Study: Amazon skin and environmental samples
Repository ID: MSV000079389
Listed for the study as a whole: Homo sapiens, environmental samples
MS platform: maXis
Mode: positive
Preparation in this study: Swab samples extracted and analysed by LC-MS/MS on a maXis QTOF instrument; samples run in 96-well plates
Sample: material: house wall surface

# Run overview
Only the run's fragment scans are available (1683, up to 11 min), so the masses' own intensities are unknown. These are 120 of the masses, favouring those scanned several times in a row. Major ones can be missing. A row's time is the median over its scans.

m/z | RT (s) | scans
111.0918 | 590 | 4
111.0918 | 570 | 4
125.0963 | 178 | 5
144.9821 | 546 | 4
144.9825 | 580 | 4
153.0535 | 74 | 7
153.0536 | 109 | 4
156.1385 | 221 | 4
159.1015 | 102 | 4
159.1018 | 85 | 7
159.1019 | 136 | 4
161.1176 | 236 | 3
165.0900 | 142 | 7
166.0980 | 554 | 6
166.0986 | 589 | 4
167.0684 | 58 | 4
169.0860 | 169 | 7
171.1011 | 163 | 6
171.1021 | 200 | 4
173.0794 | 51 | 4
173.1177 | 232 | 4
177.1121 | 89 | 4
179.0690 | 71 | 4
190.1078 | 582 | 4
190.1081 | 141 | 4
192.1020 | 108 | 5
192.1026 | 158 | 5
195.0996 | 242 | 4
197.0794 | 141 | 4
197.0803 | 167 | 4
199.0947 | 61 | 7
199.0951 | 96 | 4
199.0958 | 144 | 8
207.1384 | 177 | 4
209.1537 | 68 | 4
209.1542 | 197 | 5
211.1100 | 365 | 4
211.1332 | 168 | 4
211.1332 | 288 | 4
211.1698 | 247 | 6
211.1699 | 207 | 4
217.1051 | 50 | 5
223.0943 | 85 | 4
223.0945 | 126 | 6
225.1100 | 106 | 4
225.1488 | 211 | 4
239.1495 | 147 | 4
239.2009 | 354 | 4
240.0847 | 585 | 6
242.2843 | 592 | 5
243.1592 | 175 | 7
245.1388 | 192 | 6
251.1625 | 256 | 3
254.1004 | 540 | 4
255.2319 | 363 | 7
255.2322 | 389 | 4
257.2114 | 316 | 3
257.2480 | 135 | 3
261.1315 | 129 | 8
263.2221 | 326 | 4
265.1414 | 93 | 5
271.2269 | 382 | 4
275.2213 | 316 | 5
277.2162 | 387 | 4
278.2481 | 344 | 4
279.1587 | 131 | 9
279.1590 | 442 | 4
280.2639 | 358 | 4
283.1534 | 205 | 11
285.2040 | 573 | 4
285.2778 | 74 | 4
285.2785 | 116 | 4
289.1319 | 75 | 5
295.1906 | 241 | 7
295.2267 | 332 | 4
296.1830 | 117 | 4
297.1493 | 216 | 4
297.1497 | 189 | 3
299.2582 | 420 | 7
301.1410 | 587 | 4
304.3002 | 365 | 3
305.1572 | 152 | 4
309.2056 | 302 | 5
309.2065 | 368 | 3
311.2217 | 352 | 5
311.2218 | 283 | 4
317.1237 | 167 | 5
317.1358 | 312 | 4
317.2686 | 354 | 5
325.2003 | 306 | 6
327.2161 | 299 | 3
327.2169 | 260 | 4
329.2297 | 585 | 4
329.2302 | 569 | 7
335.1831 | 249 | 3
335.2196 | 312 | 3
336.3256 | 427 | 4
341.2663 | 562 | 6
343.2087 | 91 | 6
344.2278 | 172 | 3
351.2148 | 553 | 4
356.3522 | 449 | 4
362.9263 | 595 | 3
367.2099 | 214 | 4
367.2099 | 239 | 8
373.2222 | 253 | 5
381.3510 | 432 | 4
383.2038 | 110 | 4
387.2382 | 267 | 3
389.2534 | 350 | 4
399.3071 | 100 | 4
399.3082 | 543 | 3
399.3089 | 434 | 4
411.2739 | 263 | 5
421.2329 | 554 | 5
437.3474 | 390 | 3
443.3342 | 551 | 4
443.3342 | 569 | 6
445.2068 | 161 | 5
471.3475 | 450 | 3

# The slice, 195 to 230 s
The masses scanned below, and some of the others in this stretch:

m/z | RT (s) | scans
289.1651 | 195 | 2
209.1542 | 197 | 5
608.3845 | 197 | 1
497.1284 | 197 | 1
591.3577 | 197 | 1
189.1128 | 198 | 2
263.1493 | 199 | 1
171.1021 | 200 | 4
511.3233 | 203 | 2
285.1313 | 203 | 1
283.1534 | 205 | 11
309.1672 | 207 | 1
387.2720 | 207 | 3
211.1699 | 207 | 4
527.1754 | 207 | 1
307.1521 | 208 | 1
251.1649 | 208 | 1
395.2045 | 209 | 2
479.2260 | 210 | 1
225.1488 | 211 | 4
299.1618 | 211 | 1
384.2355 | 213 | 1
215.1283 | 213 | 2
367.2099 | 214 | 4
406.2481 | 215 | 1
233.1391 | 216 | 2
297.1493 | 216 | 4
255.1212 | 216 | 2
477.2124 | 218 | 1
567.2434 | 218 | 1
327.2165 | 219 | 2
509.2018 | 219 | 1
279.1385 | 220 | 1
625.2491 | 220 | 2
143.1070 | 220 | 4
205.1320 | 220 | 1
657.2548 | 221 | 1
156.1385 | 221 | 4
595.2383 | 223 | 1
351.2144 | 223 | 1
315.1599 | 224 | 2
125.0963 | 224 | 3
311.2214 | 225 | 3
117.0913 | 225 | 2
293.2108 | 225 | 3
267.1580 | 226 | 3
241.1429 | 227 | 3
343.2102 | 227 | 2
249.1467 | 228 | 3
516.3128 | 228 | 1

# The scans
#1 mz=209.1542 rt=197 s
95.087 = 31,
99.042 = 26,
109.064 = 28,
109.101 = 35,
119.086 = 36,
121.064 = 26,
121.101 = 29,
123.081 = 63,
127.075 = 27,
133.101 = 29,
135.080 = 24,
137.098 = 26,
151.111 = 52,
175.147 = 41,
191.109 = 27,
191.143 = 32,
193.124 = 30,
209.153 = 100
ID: The ion is C13H21O2+. Estimated probability 1.00.
Fragment ions: 209.153 C13H21O2+ (precursor); 193.124 C12H17O2+; 191.143 C13H19O+; 151.111 C10H15O+; 135.080 C9H11O+; 133.101 C10H13+; 127.075 C7H11O2+; 123.081 C8H11O+; 121.101 C9H13+; 121.064 C8H9O+; 119.086 C9H11+; 109.101 C8H13+; 109.064 C7H9O+

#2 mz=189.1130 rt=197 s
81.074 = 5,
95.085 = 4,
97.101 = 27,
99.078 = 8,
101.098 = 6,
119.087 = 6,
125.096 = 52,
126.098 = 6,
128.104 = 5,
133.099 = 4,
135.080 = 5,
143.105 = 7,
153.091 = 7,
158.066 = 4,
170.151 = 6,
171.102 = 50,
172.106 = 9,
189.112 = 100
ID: The ion is C9H17O4+. Estimated probability 1.00.
Fragment ions: 189.112 C9H17O4+ (precursor); 171.102 C9H15O3+; 153.091 C9H13O2+; 135.080 C9H11O+; 125.096 C8H13O+; 97.101 C7H13+; 95.085 C7H11+
Possible structures for C9H16O4 [M+H]+ (probability): Azelaic acid, O=C(O)CCCCCCCC(=O)O: 0.32; not listed: 0.68

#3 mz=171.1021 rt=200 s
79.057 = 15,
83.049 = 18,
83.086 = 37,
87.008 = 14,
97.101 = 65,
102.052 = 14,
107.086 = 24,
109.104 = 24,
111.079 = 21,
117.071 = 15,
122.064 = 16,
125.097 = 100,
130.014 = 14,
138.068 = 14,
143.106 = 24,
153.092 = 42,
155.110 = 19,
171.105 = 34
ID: The ion is C9H15O3+. Estimated probability 1.00.
Fragment ions: 153.092 C9H13O2+; 143.106 C8H15O2+; 138.068 C8H10O2+•; 125.097 C8H13O+; 117.071 C9H9+; 107.086 C8H11+; 97.101 C7H13+; 87.008 C3H3O3+; 83.086 C6H11+; 83.049 C5H7O+
Possible structures (probability): Azelaic acid, O=C(O)CCCCCCCC(=O)O as [M+H-H2O]+: 0.06; 3-[(1R)-1-methyl-2-oxocyclopentyl]propanoic acid, CC1(CCC(=O)O)CCCC1=O as [M+H]+: 0.04; not listed: 0.90

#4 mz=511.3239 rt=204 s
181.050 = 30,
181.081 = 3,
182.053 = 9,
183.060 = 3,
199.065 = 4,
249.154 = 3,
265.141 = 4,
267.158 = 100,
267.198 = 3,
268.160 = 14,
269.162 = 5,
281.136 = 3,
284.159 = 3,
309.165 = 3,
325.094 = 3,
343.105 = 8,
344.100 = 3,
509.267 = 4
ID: The ion is C26H48NaO8+. Estimated probability 0.98.
Fragment ions: 265.141 C13H22NaO4+; 181.050 C9H9O4+

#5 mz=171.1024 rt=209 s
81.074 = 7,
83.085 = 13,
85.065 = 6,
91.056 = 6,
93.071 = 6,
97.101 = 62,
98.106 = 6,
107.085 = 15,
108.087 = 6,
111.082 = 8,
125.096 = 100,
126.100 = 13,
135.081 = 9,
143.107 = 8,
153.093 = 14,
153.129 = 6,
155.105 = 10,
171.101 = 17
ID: The ion is C9H15O3+. Estimated probability 0.98.
Fragment ions: 171.101 C9H15O3+ (precursor); 143.107 C8H15O2+; 135.081 C9H11O+; 125.096 C8H13O+; 107.085 C8H11+; 97.101 C7H13+; 93.071 C7H9+; 85.065 C5H9O+; 83.085 C6H11+
Possible structures for C9H14O3 [M+H]+ (probability): 3-butyl-3-methyloxolane-2,5-dione, CCCCC1(C)CC(=O)OC1=O: 0.05; 3,3,4,4-tetramethyloxane-2,6-dione, CC1(C)CC(=O)OC(=O)C1(C)C: 0.05; 3-methyl-3-propyloxane-2,6-dione, CCCC1(C)CCC(=O)OC1=O: 0.03; not listed: 0.87

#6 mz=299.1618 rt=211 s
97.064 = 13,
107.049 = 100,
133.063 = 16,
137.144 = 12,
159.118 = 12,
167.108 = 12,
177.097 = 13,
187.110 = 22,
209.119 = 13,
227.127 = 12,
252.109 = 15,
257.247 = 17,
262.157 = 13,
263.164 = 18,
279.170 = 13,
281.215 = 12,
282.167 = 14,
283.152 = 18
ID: Ion formula probably C17H24NaO3+.

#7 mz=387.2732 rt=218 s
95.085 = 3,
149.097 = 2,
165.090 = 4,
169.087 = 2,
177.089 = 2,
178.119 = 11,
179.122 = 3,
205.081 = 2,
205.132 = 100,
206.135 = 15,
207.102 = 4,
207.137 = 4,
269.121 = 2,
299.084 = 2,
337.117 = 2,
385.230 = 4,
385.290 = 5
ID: The ion is C20H36N4NaO2+. Estimated probability 0.98.
Fragment ions: 205.132 C10H18N2NaO+

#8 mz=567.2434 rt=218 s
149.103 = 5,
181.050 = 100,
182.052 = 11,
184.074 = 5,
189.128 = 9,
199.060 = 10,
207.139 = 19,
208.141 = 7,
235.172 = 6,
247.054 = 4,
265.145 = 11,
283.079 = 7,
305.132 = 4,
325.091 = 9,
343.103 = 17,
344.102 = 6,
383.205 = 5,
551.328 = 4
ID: Ion formula probably C28H39O12+. Estimated probability 0.54.
Fragment ions: 383.205 C20H31O7+; 343.103 C15H19O9+; 325.091 C15H17O8+; 265.145 C15H21O4+; 207.139 C13H19O2+; 199.060 C9H11O5+; 189.128 C13H17O+; 181.050 C9H9O4+

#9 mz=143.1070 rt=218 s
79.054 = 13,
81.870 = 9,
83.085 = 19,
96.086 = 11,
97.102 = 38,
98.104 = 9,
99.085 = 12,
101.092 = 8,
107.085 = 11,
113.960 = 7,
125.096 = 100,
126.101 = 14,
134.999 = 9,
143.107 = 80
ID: Likely formula C8H14O2 ([M+H]+, ion C8H15O2+). Estimated probability 0.95. Class: Lactones.
Fragment ions: 143.107 C8H15O2+ (precursor); 125.096 C8H13O+; 107.085 C8H11+; 97.102 C7H13+; 83.085 C6H11+; 79.054 C6H7+
Possible structures for C8H14O2 [M+H]+ (probability): CCCC1CCCC(=O)O1: 0.38; gamma-Octanolactone, CCCCC1CCC(=O)O1: 0.12; not listed: 0.50

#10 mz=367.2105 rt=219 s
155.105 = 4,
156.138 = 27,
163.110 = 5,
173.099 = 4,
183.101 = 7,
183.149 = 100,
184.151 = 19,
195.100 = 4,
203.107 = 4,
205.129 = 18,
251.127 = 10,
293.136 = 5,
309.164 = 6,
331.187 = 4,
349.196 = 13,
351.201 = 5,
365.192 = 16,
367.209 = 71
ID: Ion formula probably C18H32NaO6+. This spectrum alone may not be enough to confirm it. Some main peaks are unassigned, so the spectrum may be mixed.

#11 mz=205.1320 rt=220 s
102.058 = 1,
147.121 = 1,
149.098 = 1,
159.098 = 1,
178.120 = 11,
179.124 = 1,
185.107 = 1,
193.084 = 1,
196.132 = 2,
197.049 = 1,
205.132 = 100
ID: Ion formula probably C10H18N2NaO+. Estimated probability 0.85.
Fragment ions: 205.132 C10H18N2NaO+ (precursor); 178.120 C9H17NNaO+

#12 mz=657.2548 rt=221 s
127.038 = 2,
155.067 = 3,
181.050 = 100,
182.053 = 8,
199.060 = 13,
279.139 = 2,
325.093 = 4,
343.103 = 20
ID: Ion formula probably C34H41O13+. Estimated probability 0.83.
Fragment ions: 343.103 C15H19O9+; 199.060 C9H11O5+; 181.050 C9H9O4+

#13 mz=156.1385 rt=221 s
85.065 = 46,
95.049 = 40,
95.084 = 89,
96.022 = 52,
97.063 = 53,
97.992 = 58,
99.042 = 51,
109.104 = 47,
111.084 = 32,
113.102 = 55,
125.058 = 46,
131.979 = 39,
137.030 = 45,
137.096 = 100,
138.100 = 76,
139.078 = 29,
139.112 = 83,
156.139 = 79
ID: The ion is C9H18NO+. Some main peaks are unassigned, so the spectrum may be mixed.

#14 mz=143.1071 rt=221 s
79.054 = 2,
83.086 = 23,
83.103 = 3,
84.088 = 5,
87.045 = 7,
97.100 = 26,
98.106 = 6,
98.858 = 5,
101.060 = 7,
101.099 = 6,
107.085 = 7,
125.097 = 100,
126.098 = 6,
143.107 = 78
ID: The ion is C8H15O2+. Estimated probability 1.00. Class: Lactones.
Fragment ions: 143.107 C8H15O2+ (precursor); 125.097 C8H13O+; 107.085 C8H11+; 101.060 C5H9O2+; 97.100 C7H13+; 87.045 C4H7O2+; 83.086 C6H11+

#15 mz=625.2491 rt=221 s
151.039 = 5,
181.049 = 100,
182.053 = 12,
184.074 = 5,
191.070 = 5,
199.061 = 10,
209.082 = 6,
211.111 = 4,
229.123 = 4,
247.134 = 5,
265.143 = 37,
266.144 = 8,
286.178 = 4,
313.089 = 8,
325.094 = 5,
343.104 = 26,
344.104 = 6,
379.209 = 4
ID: Likely formula C30H40O14 ([M+H]+, ion C30H41O14+). Estimated probability 0.82.
Fragment ions: 379.209 C21H31O6+; 343.104 C15H19O9+; 265.143 C15H21O4+; 247.134 C15H19O3+; 211.111 C15H15O+; 209.082 C11H13O4+; 199.061 C9H11O5+; 191.070 C11H11O3+; 181.049 C9H9O4+; 151.039 C8H7O3+
Possible structures for C30H40O14 [M+H]+ (probability): COc1cc(C(=O)OCC2OC(OC3CC4(C)COC(C)(C3)C4(O)C=CC(C)=CC(=O)O)C(O)C(O)C2O)cc(OC)c1O: 0.20; not listed: 0.80

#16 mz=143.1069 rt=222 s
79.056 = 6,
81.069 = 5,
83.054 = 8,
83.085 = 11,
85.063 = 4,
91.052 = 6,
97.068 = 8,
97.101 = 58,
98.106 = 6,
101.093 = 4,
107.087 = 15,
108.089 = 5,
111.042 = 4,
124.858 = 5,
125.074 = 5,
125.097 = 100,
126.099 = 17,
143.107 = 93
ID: Likely formula C8H14O2 ([M+H]+, ion C8H15O2+). A better scan would help confirm this. Estimated probability 0.92.
Fragment ions: 143.107 C8H15O2+ (precursor); 125.097 C8H13O+; 97.101 C7H13+; 83.085 C6H11+; 81.069 C6H9+
Possible structures for C8H14O2 [M+H]+ (probability): gamma-Octanolactone, CCCCC1CCC(=O)O1: 0.09; 3,6-Octanedione, CCC(=O)CCC(=O)CC: 0.04; 6-methylheptane-2,5-dione, CC(=O)CCC(=O)C(C)C: 0.03; 3-methylheptane-2,6-dione, CC(=O)CCC(C)C(C)=O: 0.03; 2,5-Octanedione, CCCC(=O)CCC(C)=O: 0.03; not listed: 0.78

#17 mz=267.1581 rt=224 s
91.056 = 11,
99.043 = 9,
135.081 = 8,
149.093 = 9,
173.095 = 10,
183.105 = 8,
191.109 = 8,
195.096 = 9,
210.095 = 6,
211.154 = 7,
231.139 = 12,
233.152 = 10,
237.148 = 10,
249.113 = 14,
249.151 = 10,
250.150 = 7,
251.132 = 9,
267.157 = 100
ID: The ion is C15H23O4+. A better scan would help confirm this.

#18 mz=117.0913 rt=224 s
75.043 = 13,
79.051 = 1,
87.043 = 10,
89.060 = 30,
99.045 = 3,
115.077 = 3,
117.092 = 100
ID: Likely formula C6H12O2 ([M+H]+, ion C6H13O2+). Estimated probability 0.97. Class: Fatty Acyls.
Fragment ions: 117.092 C6H13O2+ (precursor); 89.060 C4H9O2+; 75.043 C3H7O2+
Possible structures for C6H12O2 [M+H]+ (probability): hexanoate, CCCCCC(=O)O: 0.37; 4-Methylvaleric acid, CC(C)CCC(=O)O: 0.07; 2-Methylvaleric Acid, CCCC(C)C(=O)O: 0.04; 2,2-dimethylbutyric acid, CCC(C)(C)C(=O)O: 0.03; 2-ethylbutyric acid, CCC(CC)C(=O)O: 0.03; not listed: 0.46

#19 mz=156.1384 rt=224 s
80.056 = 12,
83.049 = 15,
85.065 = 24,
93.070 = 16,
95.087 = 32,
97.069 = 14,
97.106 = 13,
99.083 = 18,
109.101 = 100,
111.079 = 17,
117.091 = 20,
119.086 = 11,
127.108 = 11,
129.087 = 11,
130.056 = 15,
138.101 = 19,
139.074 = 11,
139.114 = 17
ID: The ion is C9H18NO+.

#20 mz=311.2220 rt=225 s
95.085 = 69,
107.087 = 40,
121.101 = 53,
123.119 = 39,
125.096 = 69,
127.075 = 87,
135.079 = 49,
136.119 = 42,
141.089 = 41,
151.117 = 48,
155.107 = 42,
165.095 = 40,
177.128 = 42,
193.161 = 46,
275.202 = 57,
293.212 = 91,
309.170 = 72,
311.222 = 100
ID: The ion is C18H31O4+. Some main peaks are unassigned, so the spectrum may be mixed.

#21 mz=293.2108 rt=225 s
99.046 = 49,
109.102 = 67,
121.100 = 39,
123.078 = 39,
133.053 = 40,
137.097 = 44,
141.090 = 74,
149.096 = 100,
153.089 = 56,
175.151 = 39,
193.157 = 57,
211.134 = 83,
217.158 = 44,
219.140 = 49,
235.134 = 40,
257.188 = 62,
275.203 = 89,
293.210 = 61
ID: The ion is C18H29O3+. A better scan would help confirm this.

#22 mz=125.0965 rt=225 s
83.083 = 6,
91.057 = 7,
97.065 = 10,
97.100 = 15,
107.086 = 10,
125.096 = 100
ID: The ion is C8H13O+. A better scan would help confirm this.

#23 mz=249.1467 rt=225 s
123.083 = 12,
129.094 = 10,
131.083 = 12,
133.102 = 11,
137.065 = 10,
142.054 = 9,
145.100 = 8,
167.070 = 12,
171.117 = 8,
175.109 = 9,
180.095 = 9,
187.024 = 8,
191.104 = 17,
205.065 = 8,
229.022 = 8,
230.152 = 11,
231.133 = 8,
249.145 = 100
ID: Tentatively Methyl dihydrojasmonate, CCCCCC1C(=O)CCC1CC(=O)OC (C13H22O3, [M+Na]+).

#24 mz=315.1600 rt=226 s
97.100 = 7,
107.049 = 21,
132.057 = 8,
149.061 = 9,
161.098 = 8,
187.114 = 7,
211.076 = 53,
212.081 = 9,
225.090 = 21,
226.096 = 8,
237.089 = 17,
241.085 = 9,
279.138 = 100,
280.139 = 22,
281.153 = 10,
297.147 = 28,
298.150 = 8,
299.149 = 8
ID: [M+H]+ of C19H22O4; a weak lead is Oc1ccc2cc1Oc1ccc(cc1)CCC(O)CC(O)CC2 or something close to it. Estimated probability 0.50.
Fragment ions: 297.147 C19H21O3+; 279.138 C19H19O2+; 241.085 C15H13O3+; 225.090 C15H13O2+; 211.076 C14H11O2+; 107.049 C7H7O+; 97.100 C7H13+
Possible structures for C19H22O4 [M+H]+ (probability): Oc1ccc2cc1Oc1ccc(cc1)CCC(O)CC(O)CC2: 0.32; Oc1ccc2cc1Oc1ccc(cc1)CCCCC(O)C(O)C2 (in silico): 0.04; Oc1ccc2cc1Oc1ccc(cc1)C(O)CCCC(O)CC2: 0.04; Oc1ccc2cc1Oc1ccc(cc1)C(O)CC(O)CCCC2: 0.03; not listed: 0.57

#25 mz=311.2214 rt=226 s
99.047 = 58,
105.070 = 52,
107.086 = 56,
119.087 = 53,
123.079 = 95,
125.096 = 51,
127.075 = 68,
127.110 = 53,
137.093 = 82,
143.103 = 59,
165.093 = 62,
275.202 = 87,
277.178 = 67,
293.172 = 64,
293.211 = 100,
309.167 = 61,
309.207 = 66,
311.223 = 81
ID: The ion is C18H31O4+.

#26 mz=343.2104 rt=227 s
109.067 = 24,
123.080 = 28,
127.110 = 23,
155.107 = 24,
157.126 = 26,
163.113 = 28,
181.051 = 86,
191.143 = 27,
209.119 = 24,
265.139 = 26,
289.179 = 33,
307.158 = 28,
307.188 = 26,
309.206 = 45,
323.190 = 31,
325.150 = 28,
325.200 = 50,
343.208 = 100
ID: Losses from the precursor: H2O to 325.200, 2 H2O to 307.188, 3 H2O to 289.179. Small ions: 155.107 C9H15O2+.

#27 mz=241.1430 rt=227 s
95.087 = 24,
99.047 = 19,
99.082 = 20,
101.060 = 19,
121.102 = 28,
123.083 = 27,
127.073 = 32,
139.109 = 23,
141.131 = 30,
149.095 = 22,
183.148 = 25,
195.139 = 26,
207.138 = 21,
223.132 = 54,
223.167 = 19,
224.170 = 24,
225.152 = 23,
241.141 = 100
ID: Losses from the precursor: H2O to 223.132. Small ions: 121.102 C9H13+.

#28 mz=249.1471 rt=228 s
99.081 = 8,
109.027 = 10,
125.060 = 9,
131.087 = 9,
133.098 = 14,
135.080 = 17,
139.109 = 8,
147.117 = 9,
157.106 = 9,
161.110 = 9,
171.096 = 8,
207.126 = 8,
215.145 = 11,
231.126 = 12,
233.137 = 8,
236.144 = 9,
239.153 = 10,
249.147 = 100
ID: Ion formula probably C13H22NaO3+. A better scan would help confirm this.

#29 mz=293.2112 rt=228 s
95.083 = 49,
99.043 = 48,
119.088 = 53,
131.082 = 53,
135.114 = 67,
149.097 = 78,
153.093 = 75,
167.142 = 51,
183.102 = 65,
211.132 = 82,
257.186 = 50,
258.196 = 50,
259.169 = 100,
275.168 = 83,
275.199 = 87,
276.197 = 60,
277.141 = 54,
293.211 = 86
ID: The ion is C18H29O3+. Some main peaks are unassigned, so the spectrum may be mixed.

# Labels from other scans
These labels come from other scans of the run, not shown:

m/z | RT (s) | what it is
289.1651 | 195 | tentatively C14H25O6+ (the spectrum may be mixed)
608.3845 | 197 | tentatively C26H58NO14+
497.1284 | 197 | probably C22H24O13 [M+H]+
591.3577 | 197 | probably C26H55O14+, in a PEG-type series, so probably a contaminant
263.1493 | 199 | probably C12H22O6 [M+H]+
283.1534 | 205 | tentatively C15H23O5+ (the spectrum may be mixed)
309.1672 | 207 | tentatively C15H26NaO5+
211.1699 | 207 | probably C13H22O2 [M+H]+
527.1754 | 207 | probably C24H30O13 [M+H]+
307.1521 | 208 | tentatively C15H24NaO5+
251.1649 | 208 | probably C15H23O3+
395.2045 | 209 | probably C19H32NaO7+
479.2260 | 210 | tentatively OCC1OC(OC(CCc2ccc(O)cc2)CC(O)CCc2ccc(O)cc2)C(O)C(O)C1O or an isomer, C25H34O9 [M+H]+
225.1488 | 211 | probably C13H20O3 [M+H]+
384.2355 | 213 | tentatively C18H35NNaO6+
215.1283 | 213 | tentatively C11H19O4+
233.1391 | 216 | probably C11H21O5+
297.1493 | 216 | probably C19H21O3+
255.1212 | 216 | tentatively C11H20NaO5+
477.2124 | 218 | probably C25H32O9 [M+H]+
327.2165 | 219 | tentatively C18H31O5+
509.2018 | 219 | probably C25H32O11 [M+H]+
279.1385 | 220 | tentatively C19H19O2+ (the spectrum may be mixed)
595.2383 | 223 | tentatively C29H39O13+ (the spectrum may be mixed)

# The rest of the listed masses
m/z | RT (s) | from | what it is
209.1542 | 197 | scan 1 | C13H21O2+
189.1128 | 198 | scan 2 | C9H17O4+
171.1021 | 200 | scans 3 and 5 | C9H15O3+
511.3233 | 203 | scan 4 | C26H48NaO8+
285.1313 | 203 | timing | probably [M+Na]+ of the molecule that gives 263.1493 (C12H22O6)
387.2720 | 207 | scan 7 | C20H36N4NaO2+
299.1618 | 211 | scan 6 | tentatively C17H24NaO3+
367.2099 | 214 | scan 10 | tentatively C18H32NaO6+ (the spectrum may be mixed)
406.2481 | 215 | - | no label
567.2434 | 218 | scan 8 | tentatively C28H39O12+
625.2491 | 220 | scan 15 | probably C30H40O14 [M+H]+
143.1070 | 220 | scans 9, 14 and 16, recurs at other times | probably C8H14O2 [M+H]+ (perhaps background, or a peak's tail)
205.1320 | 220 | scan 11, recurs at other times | tentatively C10H18N2NaO+ (perhaps background, or a peak's tail)
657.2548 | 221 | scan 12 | tentatively C34H41O13+
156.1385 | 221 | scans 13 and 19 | probably C9H18NO+ (the spectrum may be mixed)
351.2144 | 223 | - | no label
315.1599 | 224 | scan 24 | tentatively Oc1ccc2cc1Oc1ccc(cc1)CCC(O)CC(O)CC2 or an isomer, C19H22O4 [M+H]+
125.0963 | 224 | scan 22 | probably C8H13O+
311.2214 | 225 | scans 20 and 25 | probably C18H31O4+ (the spectrum may be mixed)
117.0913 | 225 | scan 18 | probably C6H12O2 [M+H]+
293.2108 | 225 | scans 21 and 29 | probably C18H29O3+
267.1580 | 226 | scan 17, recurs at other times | probably C15H23O4+ (perhaps background, or a peak's tail)
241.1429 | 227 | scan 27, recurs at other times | no label (perhaps background, or a peak's tail)
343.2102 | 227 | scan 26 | no label
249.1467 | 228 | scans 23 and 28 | tentatively Methyl dihydrojasmonate, C13H22O3 [M+Na]+
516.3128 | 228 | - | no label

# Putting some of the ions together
- At 199 s, 2 masses probably come from one molecule, C12H22O6: 263.1493 [M+H]+ and 285.1313 [M+Na]+.